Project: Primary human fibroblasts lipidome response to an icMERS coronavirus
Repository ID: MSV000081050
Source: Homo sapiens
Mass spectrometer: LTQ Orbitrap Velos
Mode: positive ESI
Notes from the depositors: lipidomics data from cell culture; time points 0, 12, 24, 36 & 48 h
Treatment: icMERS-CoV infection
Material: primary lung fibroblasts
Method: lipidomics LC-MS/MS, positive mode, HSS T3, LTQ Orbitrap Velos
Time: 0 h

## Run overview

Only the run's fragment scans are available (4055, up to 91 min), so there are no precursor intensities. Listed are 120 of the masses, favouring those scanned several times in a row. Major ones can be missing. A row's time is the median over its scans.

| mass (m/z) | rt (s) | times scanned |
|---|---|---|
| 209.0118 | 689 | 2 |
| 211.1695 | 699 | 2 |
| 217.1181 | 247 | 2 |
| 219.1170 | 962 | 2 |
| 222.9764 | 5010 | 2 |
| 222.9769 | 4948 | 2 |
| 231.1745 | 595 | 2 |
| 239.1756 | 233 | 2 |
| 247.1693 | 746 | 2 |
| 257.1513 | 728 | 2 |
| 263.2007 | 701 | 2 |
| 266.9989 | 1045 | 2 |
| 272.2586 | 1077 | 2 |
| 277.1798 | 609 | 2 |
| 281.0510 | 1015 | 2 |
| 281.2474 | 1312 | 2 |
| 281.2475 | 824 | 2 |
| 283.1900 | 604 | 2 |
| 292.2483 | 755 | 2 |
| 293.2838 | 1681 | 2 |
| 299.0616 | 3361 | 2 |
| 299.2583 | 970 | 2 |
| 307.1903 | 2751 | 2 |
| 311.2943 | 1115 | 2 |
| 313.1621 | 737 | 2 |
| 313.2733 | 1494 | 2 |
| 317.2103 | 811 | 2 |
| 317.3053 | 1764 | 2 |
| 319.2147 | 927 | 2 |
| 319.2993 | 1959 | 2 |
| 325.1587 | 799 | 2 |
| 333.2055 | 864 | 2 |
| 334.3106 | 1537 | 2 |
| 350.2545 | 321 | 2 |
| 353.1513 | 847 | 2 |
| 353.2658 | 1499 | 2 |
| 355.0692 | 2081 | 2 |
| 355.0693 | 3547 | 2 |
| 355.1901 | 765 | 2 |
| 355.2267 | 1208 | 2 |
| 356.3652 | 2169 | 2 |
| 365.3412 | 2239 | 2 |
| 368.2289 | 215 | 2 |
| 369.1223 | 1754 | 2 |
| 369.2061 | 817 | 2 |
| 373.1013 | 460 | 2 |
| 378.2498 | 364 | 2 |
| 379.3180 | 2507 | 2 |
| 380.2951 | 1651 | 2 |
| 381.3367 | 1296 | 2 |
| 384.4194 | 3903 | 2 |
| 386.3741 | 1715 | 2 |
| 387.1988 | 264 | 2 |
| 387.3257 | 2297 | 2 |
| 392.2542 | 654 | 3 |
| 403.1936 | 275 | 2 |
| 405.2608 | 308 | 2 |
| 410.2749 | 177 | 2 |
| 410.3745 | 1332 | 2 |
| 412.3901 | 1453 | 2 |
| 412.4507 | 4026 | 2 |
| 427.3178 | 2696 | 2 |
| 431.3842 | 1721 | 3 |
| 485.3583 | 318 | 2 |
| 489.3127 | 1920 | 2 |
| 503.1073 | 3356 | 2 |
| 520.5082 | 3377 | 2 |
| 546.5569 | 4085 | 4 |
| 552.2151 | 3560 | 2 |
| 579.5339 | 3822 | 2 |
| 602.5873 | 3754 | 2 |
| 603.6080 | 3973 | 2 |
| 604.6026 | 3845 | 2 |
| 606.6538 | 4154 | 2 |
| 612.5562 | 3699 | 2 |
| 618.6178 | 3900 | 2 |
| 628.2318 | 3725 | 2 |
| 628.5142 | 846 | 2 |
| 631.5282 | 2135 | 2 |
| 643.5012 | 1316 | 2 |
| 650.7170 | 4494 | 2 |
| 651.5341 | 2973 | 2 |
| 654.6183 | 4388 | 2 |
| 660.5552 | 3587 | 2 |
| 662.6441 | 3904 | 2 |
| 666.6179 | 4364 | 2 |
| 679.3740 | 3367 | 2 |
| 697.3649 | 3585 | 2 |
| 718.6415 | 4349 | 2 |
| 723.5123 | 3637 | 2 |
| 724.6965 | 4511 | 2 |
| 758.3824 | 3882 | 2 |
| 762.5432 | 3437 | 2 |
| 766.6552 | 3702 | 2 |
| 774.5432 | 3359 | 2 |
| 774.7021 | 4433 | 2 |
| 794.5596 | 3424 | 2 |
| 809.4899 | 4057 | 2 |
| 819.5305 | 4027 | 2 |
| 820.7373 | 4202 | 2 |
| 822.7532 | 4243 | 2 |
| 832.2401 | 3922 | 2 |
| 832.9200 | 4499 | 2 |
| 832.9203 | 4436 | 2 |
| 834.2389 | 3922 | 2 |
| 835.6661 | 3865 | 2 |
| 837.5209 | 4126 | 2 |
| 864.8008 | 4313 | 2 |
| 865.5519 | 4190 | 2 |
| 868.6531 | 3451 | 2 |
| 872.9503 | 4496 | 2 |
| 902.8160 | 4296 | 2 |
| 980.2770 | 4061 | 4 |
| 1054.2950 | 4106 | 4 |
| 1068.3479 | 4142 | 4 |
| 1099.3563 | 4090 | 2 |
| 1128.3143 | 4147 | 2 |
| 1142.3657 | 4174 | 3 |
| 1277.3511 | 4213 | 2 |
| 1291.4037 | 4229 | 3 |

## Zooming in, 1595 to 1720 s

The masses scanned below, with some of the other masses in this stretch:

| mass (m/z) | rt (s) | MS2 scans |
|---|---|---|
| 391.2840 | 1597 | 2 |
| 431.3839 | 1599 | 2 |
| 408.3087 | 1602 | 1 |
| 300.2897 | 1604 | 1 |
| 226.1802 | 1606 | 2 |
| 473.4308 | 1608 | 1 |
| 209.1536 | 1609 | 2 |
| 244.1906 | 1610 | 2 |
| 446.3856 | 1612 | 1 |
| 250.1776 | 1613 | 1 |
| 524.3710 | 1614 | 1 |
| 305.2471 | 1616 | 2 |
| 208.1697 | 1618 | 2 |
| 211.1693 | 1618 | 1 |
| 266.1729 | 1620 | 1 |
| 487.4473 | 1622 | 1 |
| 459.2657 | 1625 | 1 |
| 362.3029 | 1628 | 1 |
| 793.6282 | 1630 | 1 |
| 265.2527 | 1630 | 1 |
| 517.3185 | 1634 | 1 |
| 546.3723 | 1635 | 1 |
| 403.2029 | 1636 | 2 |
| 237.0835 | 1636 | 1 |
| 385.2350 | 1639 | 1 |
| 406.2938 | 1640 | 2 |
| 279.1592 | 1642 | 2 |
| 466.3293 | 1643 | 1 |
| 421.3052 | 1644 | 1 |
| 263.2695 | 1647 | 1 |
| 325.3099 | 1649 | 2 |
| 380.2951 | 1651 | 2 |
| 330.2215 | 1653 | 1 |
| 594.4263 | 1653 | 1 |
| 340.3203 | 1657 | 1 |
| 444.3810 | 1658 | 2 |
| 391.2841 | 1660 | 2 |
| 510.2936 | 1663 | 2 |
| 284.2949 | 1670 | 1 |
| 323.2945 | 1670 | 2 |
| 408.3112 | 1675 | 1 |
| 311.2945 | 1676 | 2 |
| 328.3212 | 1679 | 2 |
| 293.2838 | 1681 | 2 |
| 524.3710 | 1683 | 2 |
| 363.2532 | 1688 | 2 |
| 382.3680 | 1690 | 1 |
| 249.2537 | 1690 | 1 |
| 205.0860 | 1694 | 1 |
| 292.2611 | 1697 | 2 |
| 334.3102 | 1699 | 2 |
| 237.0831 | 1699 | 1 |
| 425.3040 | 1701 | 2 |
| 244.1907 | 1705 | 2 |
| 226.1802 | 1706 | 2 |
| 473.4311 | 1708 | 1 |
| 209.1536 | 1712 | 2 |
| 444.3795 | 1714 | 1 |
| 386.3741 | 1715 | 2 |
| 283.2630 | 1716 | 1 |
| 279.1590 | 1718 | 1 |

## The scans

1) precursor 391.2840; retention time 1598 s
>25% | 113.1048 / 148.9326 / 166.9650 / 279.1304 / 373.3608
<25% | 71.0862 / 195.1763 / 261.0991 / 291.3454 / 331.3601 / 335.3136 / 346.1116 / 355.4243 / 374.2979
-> Tentative composition C24H39O4+. Some main peaks are unassigned, so the spectrum may be mixed.

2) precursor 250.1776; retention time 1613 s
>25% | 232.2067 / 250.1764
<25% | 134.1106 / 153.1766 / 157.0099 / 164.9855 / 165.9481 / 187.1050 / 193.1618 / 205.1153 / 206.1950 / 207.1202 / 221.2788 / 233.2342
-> Ion formula C13H25NNaO2+; adduct and structure open. Another ion of the same compound would help confirm this. Some main peaks are unassigned, so the spectrum may be mixed.

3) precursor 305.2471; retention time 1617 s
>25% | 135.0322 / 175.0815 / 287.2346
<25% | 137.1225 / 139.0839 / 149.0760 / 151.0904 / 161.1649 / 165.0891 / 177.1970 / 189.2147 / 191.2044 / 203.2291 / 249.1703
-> Ion formula C20H33O2+; adduct and structure open. A better scan would help confirm this. Some main peaks are unassigned, so the spectrum may be mixed.

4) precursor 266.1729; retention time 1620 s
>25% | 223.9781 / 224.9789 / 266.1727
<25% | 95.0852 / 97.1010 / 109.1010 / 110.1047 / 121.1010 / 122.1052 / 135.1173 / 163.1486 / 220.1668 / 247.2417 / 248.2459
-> Ion formula C13H25NNaO3+; adduct and structure open. Another ion of the same compound would help confirm this.

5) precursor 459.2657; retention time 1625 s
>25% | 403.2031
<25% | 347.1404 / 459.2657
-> Tentative composition C27H40O4P+.
Assigned peaks: 347.1404: C19H24O4P+; 403.2031: C23H32O4P+ (C4H8 lost); 459.2657: C27H40O4P+ (precursor)

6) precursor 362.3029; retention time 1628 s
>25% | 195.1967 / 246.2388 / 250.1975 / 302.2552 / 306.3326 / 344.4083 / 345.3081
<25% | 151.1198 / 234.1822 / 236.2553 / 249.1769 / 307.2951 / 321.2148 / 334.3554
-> Tentative composition C21H41NNaO2+. Another ion of the same compound would help confirm this.

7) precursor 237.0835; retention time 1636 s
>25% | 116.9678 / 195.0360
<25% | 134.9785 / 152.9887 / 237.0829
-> Reads as inorganic or metal-containing ion.

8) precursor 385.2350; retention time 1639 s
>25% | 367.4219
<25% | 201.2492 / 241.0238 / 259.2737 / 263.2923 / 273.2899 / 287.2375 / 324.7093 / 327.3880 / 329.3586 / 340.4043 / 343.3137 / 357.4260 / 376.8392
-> Ion formula C22H34NaO4+; adduct and structure open. Another ion of the same compound would help confirm this.

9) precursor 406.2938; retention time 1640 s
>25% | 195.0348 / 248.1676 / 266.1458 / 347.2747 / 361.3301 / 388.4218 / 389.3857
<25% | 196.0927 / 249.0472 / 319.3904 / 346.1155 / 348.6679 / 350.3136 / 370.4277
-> Tentative composition C22H41NNaO4+. A better scan would help confirm this. Some main peaks are unassigned, so the spectrum may be mixed.

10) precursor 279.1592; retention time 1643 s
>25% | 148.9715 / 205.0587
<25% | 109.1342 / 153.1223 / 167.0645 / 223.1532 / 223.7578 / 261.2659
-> Ion formula C16H23O4+; adduct and structure open. A better scan would help confirm this. Some main peaks are unassigned, so the spectrum may be mixed.

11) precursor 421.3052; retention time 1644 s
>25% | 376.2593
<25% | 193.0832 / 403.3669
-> Candidate ion formulas, none certain: C24H41N2O4+, score 0.33. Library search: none.

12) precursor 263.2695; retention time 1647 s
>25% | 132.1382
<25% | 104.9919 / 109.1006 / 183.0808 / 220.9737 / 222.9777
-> Tentative composition C14H35N2O2+.
Assigned peaks: 132.1382: C7H18NO+

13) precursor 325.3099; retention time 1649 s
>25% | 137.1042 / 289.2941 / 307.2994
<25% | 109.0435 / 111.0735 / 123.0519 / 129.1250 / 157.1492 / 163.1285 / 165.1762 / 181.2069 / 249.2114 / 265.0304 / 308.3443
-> A weak lead: FA 21:1, C21H40O2, [M+H]+.
Assigned peaks: 307.2994: C21H39O+ (H2O lost)

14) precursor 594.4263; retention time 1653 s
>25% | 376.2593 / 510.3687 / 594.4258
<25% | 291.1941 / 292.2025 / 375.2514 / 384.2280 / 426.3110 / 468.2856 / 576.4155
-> Candidate ion formulas, none certain: C36H56N3O4+, score 0.66. Under C36H56N3O4+: fragments: 510.3687 C31H48N3O3+, 468.2856 C27H38N3O4+, 426.3110 C26H40N3O2+, 384.2280 C22H30N3O3+, 376.2593 C21H34N3O3+. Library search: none.

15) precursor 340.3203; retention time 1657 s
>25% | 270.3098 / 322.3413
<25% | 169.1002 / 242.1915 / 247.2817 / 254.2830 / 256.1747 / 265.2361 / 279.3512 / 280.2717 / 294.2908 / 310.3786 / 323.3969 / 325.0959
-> Tentative composition C21H42NO2+. A better scan would help confirm this.

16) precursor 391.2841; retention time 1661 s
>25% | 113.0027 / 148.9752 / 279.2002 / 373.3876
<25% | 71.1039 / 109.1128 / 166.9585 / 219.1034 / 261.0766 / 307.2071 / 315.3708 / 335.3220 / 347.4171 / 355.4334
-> Tentative composition C24H39O4+. Some main peaks are unassigned, so the spectrum may be mixed.

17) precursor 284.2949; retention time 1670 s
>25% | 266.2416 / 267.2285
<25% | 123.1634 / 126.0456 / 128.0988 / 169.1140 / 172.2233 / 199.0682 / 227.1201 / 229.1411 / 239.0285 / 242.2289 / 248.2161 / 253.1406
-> Tentative composition C18H38NO+.

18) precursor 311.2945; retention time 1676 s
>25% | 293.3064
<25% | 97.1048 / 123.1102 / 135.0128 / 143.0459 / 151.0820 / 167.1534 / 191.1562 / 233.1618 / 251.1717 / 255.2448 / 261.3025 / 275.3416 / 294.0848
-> Tentative composition C20H39O2+. Some main peaks are unassigned, so the spectrum may be mixed.

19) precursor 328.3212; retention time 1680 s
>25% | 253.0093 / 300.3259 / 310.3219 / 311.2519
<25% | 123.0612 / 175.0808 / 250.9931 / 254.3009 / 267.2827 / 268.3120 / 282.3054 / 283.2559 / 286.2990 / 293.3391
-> Tentative composition C20H42NO2+. Some main peaks are unassigned, so the spectrum may be mixed.

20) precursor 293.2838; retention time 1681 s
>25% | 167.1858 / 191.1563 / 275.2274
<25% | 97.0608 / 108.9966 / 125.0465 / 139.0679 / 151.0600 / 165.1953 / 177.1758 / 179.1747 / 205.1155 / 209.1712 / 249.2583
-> Ion formula C20H37O+; adduct and structure open. A better scan would help confirm this. Some main peaks are unassigned, so the spectrum may be mixed.

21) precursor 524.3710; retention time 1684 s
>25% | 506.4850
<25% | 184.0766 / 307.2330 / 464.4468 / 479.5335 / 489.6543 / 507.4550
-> Ion formula C26H55NO7P+; adduct and structure open. A better scan would help confirm this. Some main peaks are unassigned, so the spectrum may be mixed.

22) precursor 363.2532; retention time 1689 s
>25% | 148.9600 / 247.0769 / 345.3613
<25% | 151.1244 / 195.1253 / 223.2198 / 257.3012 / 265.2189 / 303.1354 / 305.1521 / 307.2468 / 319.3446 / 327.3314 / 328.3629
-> Ion formula C22H35O4+; adduct and structure open. A better scan would help confirm this. Some main peaks are unassigned, so the spectrum may be mixed.

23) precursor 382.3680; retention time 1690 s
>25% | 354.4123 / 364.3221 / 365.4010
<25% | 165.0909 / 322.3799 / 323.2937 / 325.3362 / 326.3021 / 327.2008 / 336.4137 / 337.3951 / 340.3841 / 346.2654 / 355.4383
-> Ion formula C24H48NO2+; adduct and structure open. A better scan would help confirm this. Some main peaks are unassigned, so the spectrum may be mixed.

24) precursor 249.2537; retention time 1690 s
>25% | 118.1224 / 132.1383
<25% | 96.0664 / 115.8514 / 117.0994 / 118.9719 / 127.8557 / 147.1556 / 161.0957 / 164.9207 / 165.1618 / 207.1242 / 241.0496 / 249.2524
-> By mass alone: 132.1383 C7H18NO+, 118.1224 C6H16NO+. No confident formula. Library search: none.

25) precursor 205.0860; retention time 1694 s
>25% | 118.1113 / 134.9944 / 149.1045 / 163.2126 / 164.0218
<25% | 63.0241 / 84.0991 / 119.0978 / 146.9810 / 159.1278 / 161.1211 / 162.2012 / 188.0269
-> Reads as inorganic or metal-containing ion. A better scan would help confirm this.

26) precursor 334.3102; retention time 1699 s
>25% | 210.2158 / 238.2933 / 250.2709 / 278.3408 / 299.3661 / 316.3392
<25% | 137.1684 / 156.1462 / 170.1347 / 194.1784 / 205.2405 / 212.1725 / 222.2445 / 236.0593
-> Tentative composition C22H40NO+. Some main peaks are unassigned, so the spectrum may be mixed.

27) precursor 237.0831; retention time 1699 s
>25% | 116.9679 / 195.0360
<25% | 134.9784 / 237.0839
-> Reads as inorganic or metal-containing ion.

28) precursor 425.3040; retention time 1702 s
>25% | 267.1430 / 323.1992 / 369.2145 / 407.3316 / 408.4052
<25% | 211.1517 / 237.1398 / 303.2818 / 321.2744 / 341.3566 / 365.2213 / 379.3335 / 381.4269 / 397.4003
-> Tentative composition C28H41O3+. A better scan would help confirm this. Some main peaks are unassigned, so the spectrum may be mixed.

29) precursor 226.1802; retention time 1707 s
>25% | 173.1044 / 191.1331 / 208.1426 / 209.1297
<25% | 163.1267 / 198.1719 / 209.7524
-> Ion formula C13H24NO2+; adduct and structure open. A better scan would help confirm this. Some main peaks are unassigned, so the spectrum may be mixed.

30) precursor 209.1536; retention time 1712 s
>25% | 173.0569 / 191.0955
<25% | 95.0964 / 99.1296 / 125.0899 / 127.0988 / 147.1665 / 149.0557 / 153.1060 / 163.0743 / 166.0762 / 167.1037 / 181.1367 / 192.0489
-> Ion formula C13H21O2+; adduct and structure open. A better scan would help confirm this. Some main peaks are unassigned, so the spectrum may be mixed.

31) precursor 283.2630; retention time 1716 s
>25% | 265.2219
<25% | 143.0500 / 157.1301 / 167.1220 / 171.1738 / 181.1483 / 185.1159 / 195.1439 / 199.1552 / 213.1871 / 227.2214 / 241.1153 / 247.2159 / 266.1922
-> Ion formula C18H35O2+; adduct and structure open. A better scan would help confirm this. Some main peaks are unassigned, so the spectrum may be mixed.

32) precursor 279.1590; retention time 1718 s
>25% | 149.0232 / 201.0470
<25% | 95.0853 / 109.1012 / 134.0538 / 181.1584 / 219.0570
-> C16H23O4+; most likely C16H22O4 as [M+H]+. No structure assigned. Class: Benzene and substituted derivatives.
Assigned peaks: 95.0853: C7H11+; 109.1012: C8H13+; 149.0232: C8H5O3+; 181.1584: C12H21O+ (C4H2O3 lost)

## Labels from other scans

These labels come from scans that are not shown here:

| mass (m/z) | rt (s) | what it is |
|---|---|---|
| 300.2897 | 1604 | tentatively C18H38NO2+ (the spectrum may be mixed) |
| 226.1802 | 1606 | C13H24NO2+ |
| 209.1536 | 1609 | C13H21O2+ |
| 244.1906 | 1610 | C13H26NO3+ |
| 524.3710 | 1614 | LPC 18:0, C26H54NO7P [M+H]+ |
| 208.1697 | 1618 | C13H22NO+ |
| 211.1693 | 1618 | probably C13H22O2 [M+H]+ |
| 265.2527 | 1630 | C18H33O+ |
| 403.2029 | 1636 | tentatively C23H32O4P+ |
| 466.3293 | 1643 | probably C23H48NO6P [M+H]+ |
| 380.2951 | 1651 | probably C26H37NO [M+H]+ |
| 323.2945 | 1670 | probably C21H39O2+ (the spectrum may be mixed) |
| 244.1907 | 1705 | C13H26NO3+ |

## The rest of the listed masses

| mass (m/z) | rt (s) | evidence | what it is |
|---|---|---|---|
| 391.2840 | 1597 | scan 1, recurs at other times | tentatively C24H39O4+ (the spectrum may be mixed) (perhaps background, or a peak's tail) |
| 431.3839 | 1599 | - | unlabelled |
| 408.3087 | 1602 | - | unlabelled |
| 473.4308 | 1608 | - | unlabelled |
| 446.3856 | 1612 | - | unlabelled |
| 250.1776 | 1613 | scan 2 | probably C13H25NNaO2+ (the spectrum may be mixed) |
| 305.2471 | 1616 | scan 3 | probably C20H33O2+ (the spectrum may be mixed) |
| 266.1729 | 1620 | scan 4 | probably C13H25NNaO3+ |
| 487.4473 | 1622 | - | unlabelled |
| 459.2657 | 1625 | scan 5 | tentatively C27H40O4P+ |
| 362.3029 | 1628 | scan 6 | tentatively C21H41NNaO2+ |
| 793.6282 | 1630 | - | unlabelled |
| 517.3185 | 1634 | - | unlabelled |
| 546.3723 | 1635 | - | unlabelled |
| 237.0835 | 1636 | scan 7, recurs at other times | probably an inorganic or metal-containing ion (perhaps background, or a peak's tail) |
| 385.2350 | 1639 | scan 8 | probably C22H34NaO4+ |
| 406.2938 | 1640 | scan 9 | tentatively C22H41NNaO4+ (the spectrum may be mixed) |
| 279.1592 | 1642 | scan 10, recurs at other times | probably C16H23O4+ (the spectrum may be mixed) (perhaps background, or a peak's tail) |
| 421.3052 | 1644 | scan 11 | unlabelled |
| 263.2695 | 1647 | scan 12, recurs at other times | tentatively C14H35N2O2+ (perhaps background, or a peak's tail) |
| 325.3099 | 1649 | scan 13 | tentatively FA 21:1, C21H40O2 [M+H]+ |
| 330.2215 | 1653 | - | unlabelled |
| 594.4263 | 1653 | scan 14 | unlabelled |
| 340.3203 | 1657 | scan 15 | tentatively C21H42NO2+ |
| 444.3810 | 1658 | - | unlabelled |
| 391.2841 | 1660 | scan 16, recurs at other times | tentatively C24H39O4+ (the spectrum may be mixed) (perhaps background, or a peak's tail) |
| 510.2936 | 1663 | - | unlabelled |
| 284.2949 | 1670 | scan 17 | tentatively C18H38NO+ |
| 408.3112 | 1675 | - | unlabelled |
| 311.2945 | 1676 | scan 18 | tentatively C20H39O2+ (the spectrum may be mixed) |
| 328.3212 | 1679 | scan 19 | tentatively C20H42NO2+ (the spectrum may be mixed) |
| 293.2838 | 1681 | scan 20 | probably C20H37O+ (the spectrum may be mixed) |
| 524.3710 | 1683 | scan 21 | probably C26H55NO7P+ (the spectrum may be mixed) |
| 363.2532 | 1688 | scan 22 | probably C22H35O4+ (the spectrum may be mixed) |
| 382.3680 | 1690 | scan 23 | probably C24H48NO2+ (the spectrum may be mixed) |
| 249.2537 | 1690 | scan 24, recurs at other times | unlabelled (perhaps background, or a peak's tail) |
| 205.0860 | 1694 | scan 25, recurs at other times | probably an inorganic or metal-containing ion (perhaps background, or a peak's tail) |
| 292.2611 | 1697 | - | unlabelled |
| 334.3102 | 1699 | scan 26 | tentatively C22H40NO+ (the spectrum may be mixed) |
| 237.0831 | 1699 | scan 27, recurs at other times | probably an inorganic or metal-containing ion (perhaps background, or a peak's tail) |
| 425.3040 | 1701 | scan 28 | tentatively C28H41O3+ (the spectrum may be mixed) |
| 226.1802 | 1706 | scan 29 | probably C13H24NO2+ (the spectrum may be mixed) |
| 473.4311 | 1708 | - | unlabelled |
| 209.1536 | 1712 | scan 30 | probably C13H21O2+ (the spectrum may be mixed) |
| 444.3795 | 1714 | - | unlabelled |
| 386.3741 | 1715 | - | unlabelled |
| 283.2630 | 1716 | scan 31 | probably C18H35O2+ (the spectrum may be mixed) |
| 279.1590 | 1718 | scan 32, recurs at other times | probably C16H22O4 [M+H]+ (perhaps background, or a peak's tail) |